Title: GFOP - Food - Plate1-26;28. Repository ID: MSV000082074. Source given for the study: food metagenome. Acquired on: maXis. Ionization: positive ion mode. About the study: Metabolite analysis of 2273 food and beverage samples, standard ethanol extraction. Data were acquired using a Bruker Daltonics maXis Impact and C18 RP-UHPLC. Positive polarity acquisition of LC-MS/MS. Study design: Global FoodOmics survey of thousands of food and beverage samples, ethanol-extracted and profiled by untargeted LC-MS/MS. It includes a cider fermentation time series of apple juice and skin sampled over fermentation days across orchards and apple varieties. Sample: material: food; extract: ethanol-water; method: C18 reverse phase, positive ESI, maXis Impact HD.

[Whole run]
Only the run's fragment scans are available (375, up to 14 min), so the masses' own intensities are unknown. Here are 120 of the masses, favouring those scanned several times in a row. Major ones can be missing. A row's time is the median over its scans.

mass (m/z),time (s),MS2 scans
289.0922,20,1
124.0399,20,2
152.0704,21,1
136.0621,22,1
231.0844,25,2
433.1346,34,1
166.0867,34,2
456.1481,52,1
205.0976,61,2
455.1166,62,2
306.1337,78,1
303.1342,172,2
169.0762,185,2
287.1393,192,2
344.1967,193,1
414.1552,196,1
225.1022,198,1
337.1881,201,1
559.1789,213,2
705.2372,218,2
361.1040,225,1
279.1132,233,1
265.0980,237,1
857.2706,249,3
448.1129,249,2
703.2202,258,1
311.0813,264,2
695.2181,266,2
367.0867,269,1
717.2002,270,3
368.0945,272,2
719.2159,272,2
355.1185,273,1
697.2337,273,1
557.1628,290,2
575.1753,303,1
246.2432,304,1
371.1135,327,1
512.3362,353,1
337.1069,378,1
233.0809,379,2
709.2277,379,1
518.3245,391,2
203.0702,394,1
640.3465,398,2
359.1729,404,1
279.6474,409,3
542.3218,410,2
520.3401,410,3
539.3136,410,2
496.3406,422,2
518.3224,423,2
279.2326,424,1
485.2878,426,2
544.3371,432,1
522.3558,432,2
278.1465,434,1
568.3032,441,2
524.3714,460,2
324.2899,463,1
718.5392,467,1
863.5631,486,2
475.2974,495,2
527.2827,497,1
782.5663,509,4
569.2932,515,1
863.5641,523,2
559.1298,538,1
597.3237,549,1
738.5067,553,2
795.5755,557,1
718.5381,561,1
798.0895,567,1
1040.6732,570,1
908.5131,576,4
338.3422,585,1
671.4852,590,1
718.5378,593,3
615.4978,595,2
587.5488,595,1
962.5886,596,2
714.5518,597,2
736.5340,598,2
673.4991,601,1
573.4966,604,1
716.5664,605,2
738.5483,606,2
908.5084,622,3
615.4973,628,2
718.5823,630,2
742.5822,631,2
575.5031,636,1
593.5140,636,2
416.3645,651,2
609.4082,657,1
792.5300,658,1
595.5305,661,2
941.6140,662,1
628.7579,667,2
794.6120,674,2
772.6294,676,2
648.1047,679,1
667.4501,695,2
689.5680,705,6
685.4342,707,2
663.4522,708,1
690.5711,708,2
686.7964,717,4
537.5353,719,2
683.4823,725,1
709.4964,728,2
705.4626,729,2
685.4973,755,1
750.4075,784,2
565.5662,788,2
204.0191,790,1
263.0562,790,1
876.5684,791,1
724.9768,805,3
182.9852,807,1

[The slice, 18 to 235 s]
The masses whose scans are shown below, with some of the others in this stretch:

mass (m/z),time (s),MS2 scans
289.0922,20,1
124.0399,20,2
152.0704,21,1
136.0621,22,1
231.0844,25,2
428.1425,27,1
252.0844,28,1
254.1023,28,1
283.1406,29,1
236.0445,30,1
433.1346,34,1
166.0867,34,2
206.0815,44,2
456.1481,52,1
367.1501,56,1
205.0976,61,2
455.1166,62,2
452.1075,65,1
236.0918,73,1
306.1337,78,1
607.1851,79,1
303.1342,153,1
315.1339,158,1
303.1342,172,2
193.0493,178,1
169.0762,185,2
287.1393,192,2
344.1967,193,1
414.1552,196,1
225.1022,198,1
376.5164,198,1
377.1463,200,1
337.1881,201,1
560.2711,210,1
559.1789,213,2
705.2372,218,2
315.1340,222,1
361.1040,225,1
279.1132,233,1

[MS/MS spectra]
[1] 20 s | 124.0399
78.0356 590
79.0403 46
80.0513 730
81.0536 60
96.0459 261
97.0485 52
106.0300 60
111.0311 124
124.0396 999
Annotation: Ion formula probably C6H6NO2+. May be an in-source fragment.

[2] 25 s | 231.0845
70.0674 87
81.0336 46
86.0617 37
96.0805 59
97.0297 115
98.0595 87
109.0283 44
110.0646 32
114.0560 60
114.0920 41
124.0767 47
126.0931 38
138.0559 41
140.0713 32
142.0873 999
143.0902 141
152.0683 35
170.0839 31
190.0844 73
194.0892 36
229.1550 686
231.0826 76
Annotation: Ion formula probably C8H16NaO6+. This ion alone may not settle the call. Much of the strong signal is not assigned to this ion.

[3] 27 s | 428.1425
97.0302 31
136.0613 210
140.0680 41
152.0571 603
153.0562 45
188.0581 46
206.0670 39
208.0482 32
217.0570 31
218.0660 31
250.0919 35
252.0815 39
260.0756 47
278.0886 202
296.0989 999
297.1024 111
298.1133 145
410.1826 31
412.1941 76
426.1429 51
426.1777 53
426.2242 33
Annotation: Likely formula C16H21N5O9 ([M+H]+, ion C16H22N5O9+). (p = 0.89).
Peaks: m/z 136.0613 C4H10NO4+; m/z 153.0562 C8H9O3+; m/z 188.0581 C8H6N5O+
Possible structures for C16H21N5O9 [M+H]+ (probability): O=C1OC(CO)C(O)CC1Nc1nc2c(ncn2C2OC(CO)C(O)C2O)c(=O)[nH]1: 18%; something else: 82%

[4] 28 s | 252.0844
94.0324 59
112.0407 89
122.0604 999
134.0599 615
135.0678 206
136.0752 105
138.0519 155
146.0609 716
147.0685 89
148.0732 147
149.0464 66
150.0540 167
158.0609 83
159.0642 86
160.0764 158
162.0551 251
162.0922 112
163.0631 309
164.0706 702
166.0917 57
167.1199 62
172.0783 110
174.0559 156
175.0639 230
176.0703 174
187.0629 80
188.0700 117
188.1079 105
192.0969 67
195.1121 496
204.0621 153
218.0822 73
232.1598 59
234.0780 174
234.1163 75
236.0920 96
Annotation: Ion formula probably C10H15NNaO5+. This ion alone may not settle the call. (p = 0.77).
Peaks: m/z 112.0407 C5H6NO2+; m/z 122.0604 C7H8NO+; m/z 134.0599 C8H8NO+; m/z 135.0678 C8H9NO+•; m/z 146.0609 C9H8NO+; m/z 148.0732 C7H11NNaO+; m/z 150.0540 C6H9NNaO2+; m/z 158.0609 C10H8NO+; m/z 159.0642 C5H12NaO4+ (loss of C5H3NO); m/z 160.0764 C10H10NO+; m/z 162.0551 C9H8NO2+; m/z 163.0631 C9H9NO2+•; m/z 164.0706 C9H10NO2+; m/z 174.0559 C10H8NO2+; m/z 175.0639 C10H9NO2+•; m/z 188.0700 C9H11NNaO2+ (loss of CH2O2 + H2O)

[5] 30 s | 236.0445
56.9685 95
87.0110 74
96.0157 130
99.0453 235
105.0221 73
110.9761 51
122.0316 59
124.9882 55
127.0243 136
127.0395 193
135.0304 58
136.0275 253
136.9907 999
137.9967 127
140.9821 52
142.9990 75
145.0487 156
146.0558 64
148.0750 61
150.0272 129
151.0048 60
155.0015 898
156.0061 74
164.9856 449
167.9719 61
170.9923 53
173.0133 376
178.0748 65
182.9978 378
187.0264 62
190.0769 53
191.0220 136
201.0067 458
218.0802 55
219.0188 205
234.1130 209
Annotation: Losses from the precursor: NH3 to 219.0188. Fragments with one fitting formula: 99.0453 C5H7O2+. Candidate ion formulas, none certain: C7H11ClN3O4+ 0.09.

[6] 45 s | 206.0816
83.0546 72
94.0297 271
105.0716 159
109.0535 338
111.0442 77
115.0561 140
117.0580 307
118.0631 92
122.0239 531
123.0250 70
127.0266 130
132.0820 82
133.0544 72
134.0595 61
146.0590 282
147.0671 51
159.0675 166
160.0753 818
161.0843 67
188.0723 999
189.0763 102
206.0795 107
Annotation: Likely formula C11H11NO3 ([M+H]+, ion C11H12NO3+). (p = 0.85).
Peaks: m/z 94.0297 C5H4NO+; m/z 109.0535 C6H7NO+•; m/z 111.0442 C6H7O2+ (loss of C5H5NO); m/z 117.0580 C8H7N+•; m/z 122.0239 C6H4NO2+ (loss of C5H8O); m/z 127.0266 C5H5NO3+•; m/z 132.0820 C9H10N+ (loss of C2H2O3); m/z 188.0723 C11H10NO2+ (loss of H2O)
Possible structures for C11H11NO3 [M+H]+ (probability): C#CCCC(=O)Nc1c(O)cccc1O (in silico): 14%; 3-[(4-hydroxyanilino)methylidene]oxolan-2-one, O=C1OCCC1=CNc1ccc(O)cc1: 5%; something else: 81%

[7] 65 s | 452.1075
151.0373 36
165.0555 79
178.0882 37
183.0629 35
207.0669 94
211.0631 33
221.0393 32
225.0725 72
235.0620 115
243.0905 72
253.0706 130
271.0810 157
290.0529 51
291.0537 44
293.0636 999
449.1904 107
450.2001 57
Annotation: Candidate ion formulas, none certain: C15H23N3O11P+ 0.10.

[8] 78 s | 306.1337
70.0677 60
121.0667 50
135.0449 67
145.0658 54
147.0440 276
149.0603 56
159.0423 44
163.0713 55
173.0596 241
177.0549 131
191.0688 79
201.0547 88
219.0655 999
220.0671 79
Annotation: Composition C16H20NO5+; not identified further. (p = 1.00).
Peaks: m/z 135.0449 C8H7O2+; m/z 145.0658 C10H9O+; m/z 147.0440 C9H7O2+; m/z 149.0603 C9H9O2+; m/z 173.0596 C11H9O2+; m/z 177.0549 C10H9O3+; m/z 201.0547 C12H9O3+; m/z 219.0655 C12H11O4+ (loss of C4H9NO)

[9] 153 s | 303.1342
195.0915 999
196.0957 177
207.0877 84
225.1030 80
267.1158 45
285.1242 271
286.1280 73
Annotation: Composition C16H19N2O4+; not identified further. This scan alone may not settle the call.

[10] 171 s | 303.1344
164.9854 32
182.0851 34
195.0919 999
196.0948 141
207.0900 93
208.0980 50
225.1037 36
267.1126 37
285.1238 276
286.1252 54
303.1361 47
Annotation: [M+H]+ of C16H18N2O4; best candidate, uncertain: Aspergillspin B, OCC(O)C(O)CC(O)c1nccc2c1[nH]c1ccccc12. (p = 0.63).
Peaks: m/z 195.0919 C13H11N2+; m/z 208.0980 C11H14NO3+ (loss of C5H5NO); m/z 285.1238 C16H17N2O3+ (loss of H2O); m/z 303.1361 precursor
Possible structures for C16H18N2O4 [M+H]+ (probability): Aspergillspin B, OCC(O)C(O)CC(O)c1nccc2c1[nH]c1ccccc12: 63%; something else: 37%

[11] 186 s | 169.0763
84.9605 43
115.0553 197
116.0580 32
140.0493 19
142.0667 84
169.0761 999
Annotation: Likely formula C11H8N2 ([M+H]+, ion C11H9N2+). This scan alone may not settle the call. (p = 0.90).
Peaks: m/z 115.0553 C9H7+ (loss of C2H2N2); m/z 140.0493 C10H6N+ (loss of CH3N); m/z 142.0667 C10H8N+ (loss of HCN); m/z 169.0761 precursor
Possible structures for C11H8N2 [M+H]+ (probability): Norharman, c1ccc2c(c1)[nH]c1cnccc12: 35%; Carboline, c1ccc2c(c1)[nH]c1ncccc12: 11%; something else: 54%

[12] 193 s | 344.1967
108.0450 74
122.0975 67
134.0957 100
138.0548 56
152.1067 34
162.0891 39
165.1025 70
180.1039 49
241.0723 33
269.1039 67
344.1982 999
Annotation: Ion formula probably C19H26N3O3+. This ion alone may not settle the call. (p = 0.63).
Peaks: m/z 108.0450 C6H6NO+; m/z 122.0975 C8H12N+; m/z 138.0548 C7H8NO2+; m/z 162.0891 C5H12N3O3+; m/z 165.1025 C9H13N2O+; m/z 344.1982 precursor

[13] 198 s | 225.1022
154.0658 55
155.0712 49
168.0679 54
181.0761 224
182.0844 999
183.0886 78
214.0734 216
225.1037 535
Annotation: Composition C14H13N2O+; not identified further. (p = 1.00).
Peaks: m/z 154.0658 C11H8N+ (loss of C3H5NO); m/z 181.0761 C12H9N2+ (loss of C2H4O); m/z 182.0844 C12H10N2+•; m/z 225.1037 precursor

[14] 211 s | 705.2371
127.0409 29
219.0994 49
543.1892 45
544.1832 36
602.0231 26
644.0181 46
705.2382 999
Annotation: Ion formula probably C32H42NaO16+. (p = 0.71).
Peaks: m/z 219.0994 C11H16NaO3+; m/z 544.1832 C24H32O14+•; m/z 705.2382 precursor
Possible structures for C32H42O16 [M+Na]+ (probability): COc1cc(CC2COC(=O)C2Cc2ccc(OC3OC(CO)C(O)C(O)C3O)c(OC)c2)ccc1OC1OC(CO)C(O)C(O)C1O: 13%; something else: 87%

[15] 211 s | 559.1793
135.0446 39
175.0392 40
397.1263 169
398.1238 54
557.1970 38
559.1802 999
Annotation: Composition C26H32NaO12+; not identified further. (p = 0.98).
Peaks: m/z 135.0446 C8H7O2+; m/z 175.0392 C10H7O3+; m/z 397.1263 C20H22NaO7+; m/z 398.1238 C18H22O10+•; m/z 559.1802 precursor
Possible structures for C26H32O12 [M+Na]+ (probability): CC(C)(O)CCc1c(OC2OC(CO)C(O)C(O)C2O)cc(O)c2c1OC(c1ccc(O)cc1)C(O)C2=O: 5%; CC(C)(O)CCc1c(OC2OC(CO)C(O)C(O)C2O)cc2c(c1O)C(=O)C(O)C(c1ccc(O)cc1)O2: 4%; CC(C(O)c1ccc2c(c1)OCO2)C(C)C(O)c1cc2c(cc1OC1OC(CO)C(O)C(O)C1O)OCO2 (in silico): 3%; something else: 88%

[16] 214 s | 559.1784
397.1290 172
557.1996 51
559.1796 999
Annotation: Composition C26H32NaO12+; not identified further. This scan alone may not settle the call. (p = 0.96).
Peaks: m/z 397.1290 C20H22NaO7+; m/z 559.1796 precursor
Possible structures for C26H32O12 [M+Na]+ (probability): CC(C)(O)CCc1c(OC2OC(CO)C(O)C(O)C2O)cc(O)c2c1OC(c1ccc(O)cc1)C(O)C2=O: 5%; CC(C)(O)CCc1c(OC2OC(CO)C(O)C(O)C2O)cc2c(c1O)C(=O)C(O)C(c1ccc(O)cc1)O2: 4%; CC(C(O)c1ccc2c(c1)OCO2)C(C)C(O)c1cc2c(cc1OC1OC(CO)C(O)C(O)C1O)OCO2 (in silico): 3%; something else: 88%

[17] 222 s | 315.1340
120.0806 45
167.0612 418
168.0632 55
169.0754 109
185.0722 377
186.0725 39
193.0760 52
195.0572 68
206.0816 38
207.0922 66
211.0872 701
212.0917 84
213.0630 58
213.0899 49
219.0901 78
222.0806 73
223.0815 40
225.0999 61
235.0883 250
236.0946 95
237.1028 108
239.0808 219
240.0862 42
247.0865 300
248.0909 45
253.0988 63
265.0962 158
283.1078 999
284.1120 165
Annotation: Likely formula C17H18N2O4 ([M+H]+, ion C17H19N2O4+). (p = 0.94). Likely class: Harmala alkaloids.
Peaks: m/z 120.0806 C8H10N+; m/z 167.0612 C11H7N2+; m/z 185.0722 C11H9N2O+; m/z 195.0572 C12H7N2O+; m/z 207.0922 C14H11N2+; m/z 211.0872 C13H11N2O+; m/z 235.0883 C15H11N2O+; m/z 237.1028 C15H13N2O+ (loss of C2H6O3); m/z 253.0988 C15H13N2O2+ (loss of C2H6O2); m/z 283.1078 C16H15N2O3+ (loss of CH4O)
Possible structures for C17H18N2O4 [M+H]+ (probability): COC(CC(=O)c1nccc2c1[nH]c1ccccc12)C(O)CO (in silico): 18%; something else: 82%

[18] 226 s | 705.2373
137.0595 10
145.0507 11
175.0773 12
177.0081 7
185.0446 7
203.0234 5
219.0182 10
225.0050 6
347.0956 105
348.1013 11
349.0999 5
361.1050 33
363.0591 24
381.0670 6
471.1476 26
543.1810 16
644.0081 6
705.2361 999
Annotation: Tentatively COc1cc(C2OCC3C(c4ccc(OC5OC(COC6OC(CO)C(O)C(O)C6O)C(O)C(O)C5O)c(OC)c4)OCC23)ccc1O or a related isomer (C32H42O16, [M+Na]+). (p = 0.52). Likely class: Lignan glycosides.
Peaks: m/z 137.0595 C8H9O2+; m/z 145.0507 C6H9O4+; m/z 185.0446 C8H9O5+; m/z 225.0050 C9H5O7+; m/z 347.0956 C12H20NaO10+; m/z 361.1050 C20H18NaO5+; m/z 363.0591 C13H15O12+; m/z 471.1476 C19H28NaO12+; m/z 705.2361 precursor

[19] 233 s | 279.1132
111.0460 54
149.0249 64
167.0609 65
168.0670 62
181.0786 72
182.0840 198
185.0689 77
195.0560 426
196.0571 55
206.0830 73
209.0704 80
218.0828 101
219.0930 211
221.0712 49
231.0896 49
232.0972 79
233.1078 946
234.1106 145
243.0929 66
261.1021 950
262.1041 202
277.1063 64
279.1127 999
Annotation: Losses from the precursor: CH2O2 to 233.1078, C2H4O2 to 219.0930.

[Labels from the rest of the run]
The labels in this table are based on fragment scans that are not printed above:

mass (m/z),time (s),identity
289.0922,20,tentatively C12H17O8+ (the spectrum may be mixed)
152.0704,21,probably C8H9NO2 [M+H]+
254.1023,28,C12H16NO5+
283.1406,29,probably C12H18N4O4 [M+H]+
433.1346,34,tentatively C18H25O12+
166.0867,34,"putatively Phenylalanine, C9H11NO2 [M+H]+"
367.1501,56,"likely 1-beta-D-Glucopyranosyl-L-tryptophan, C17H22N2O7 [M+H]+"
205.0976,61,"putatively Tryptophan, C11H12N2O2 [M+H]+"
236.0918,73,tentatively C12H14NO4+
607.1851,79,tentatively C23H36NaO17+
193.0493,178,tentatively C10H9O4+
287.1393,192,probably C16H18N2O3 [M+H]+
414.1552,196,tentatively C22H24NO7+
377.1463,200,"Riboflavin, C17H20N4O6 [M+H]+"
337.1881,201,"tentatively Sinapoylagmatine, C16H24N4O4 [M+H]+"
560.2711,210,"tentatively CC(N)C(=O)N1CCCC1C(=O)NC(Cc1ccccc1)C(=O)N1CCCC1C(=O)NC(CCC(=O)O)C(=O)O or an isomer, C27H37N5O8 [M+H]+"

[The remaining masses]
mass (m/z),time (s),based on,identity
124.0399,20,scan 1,tentatively C6H6NO2+
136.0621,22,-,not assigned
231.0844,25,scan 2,tentatively C8H16NaO6+ (the spectrum may be mixed)
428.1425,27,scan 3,probably C16H21N5O9 [M+H]+
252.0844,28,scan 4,tentatively C10H15NNaO5+
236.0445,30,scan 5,not assigned
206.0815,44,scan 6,probably C11H11NO3 [M+H]+
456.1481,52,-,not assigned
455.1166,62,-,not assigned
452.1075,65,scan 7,not assigned
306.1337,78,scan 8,C16H20NO5+
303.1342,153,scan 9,probably C16H19N2O4+
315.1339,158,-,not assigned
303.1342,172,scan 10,"tentatively Aspergillspin B, C16H18N2O4 [M+H]+"
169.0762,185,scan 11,probably C11H8N2 [M+H]+
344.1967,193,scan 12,tentatively C19H26N3O3+
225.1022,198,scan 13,C14H13N2O+
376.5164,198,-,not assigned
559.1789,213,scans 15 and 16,C26H32NaO12+
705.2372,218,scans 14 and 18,"tentatively COc1cc(C2OCC3C(c4ccc(OC5OC(COC6OC(CO)C(O)C(O)C6O)C(O)C(O)C5O)c(OC)c4)OCC23)ccc1O or an isomer, C32H42O16 [M+Na]+"
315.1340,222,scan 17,probably C17H18N2O4 [M+H]+
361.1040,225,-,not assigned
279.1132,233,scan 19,not assigned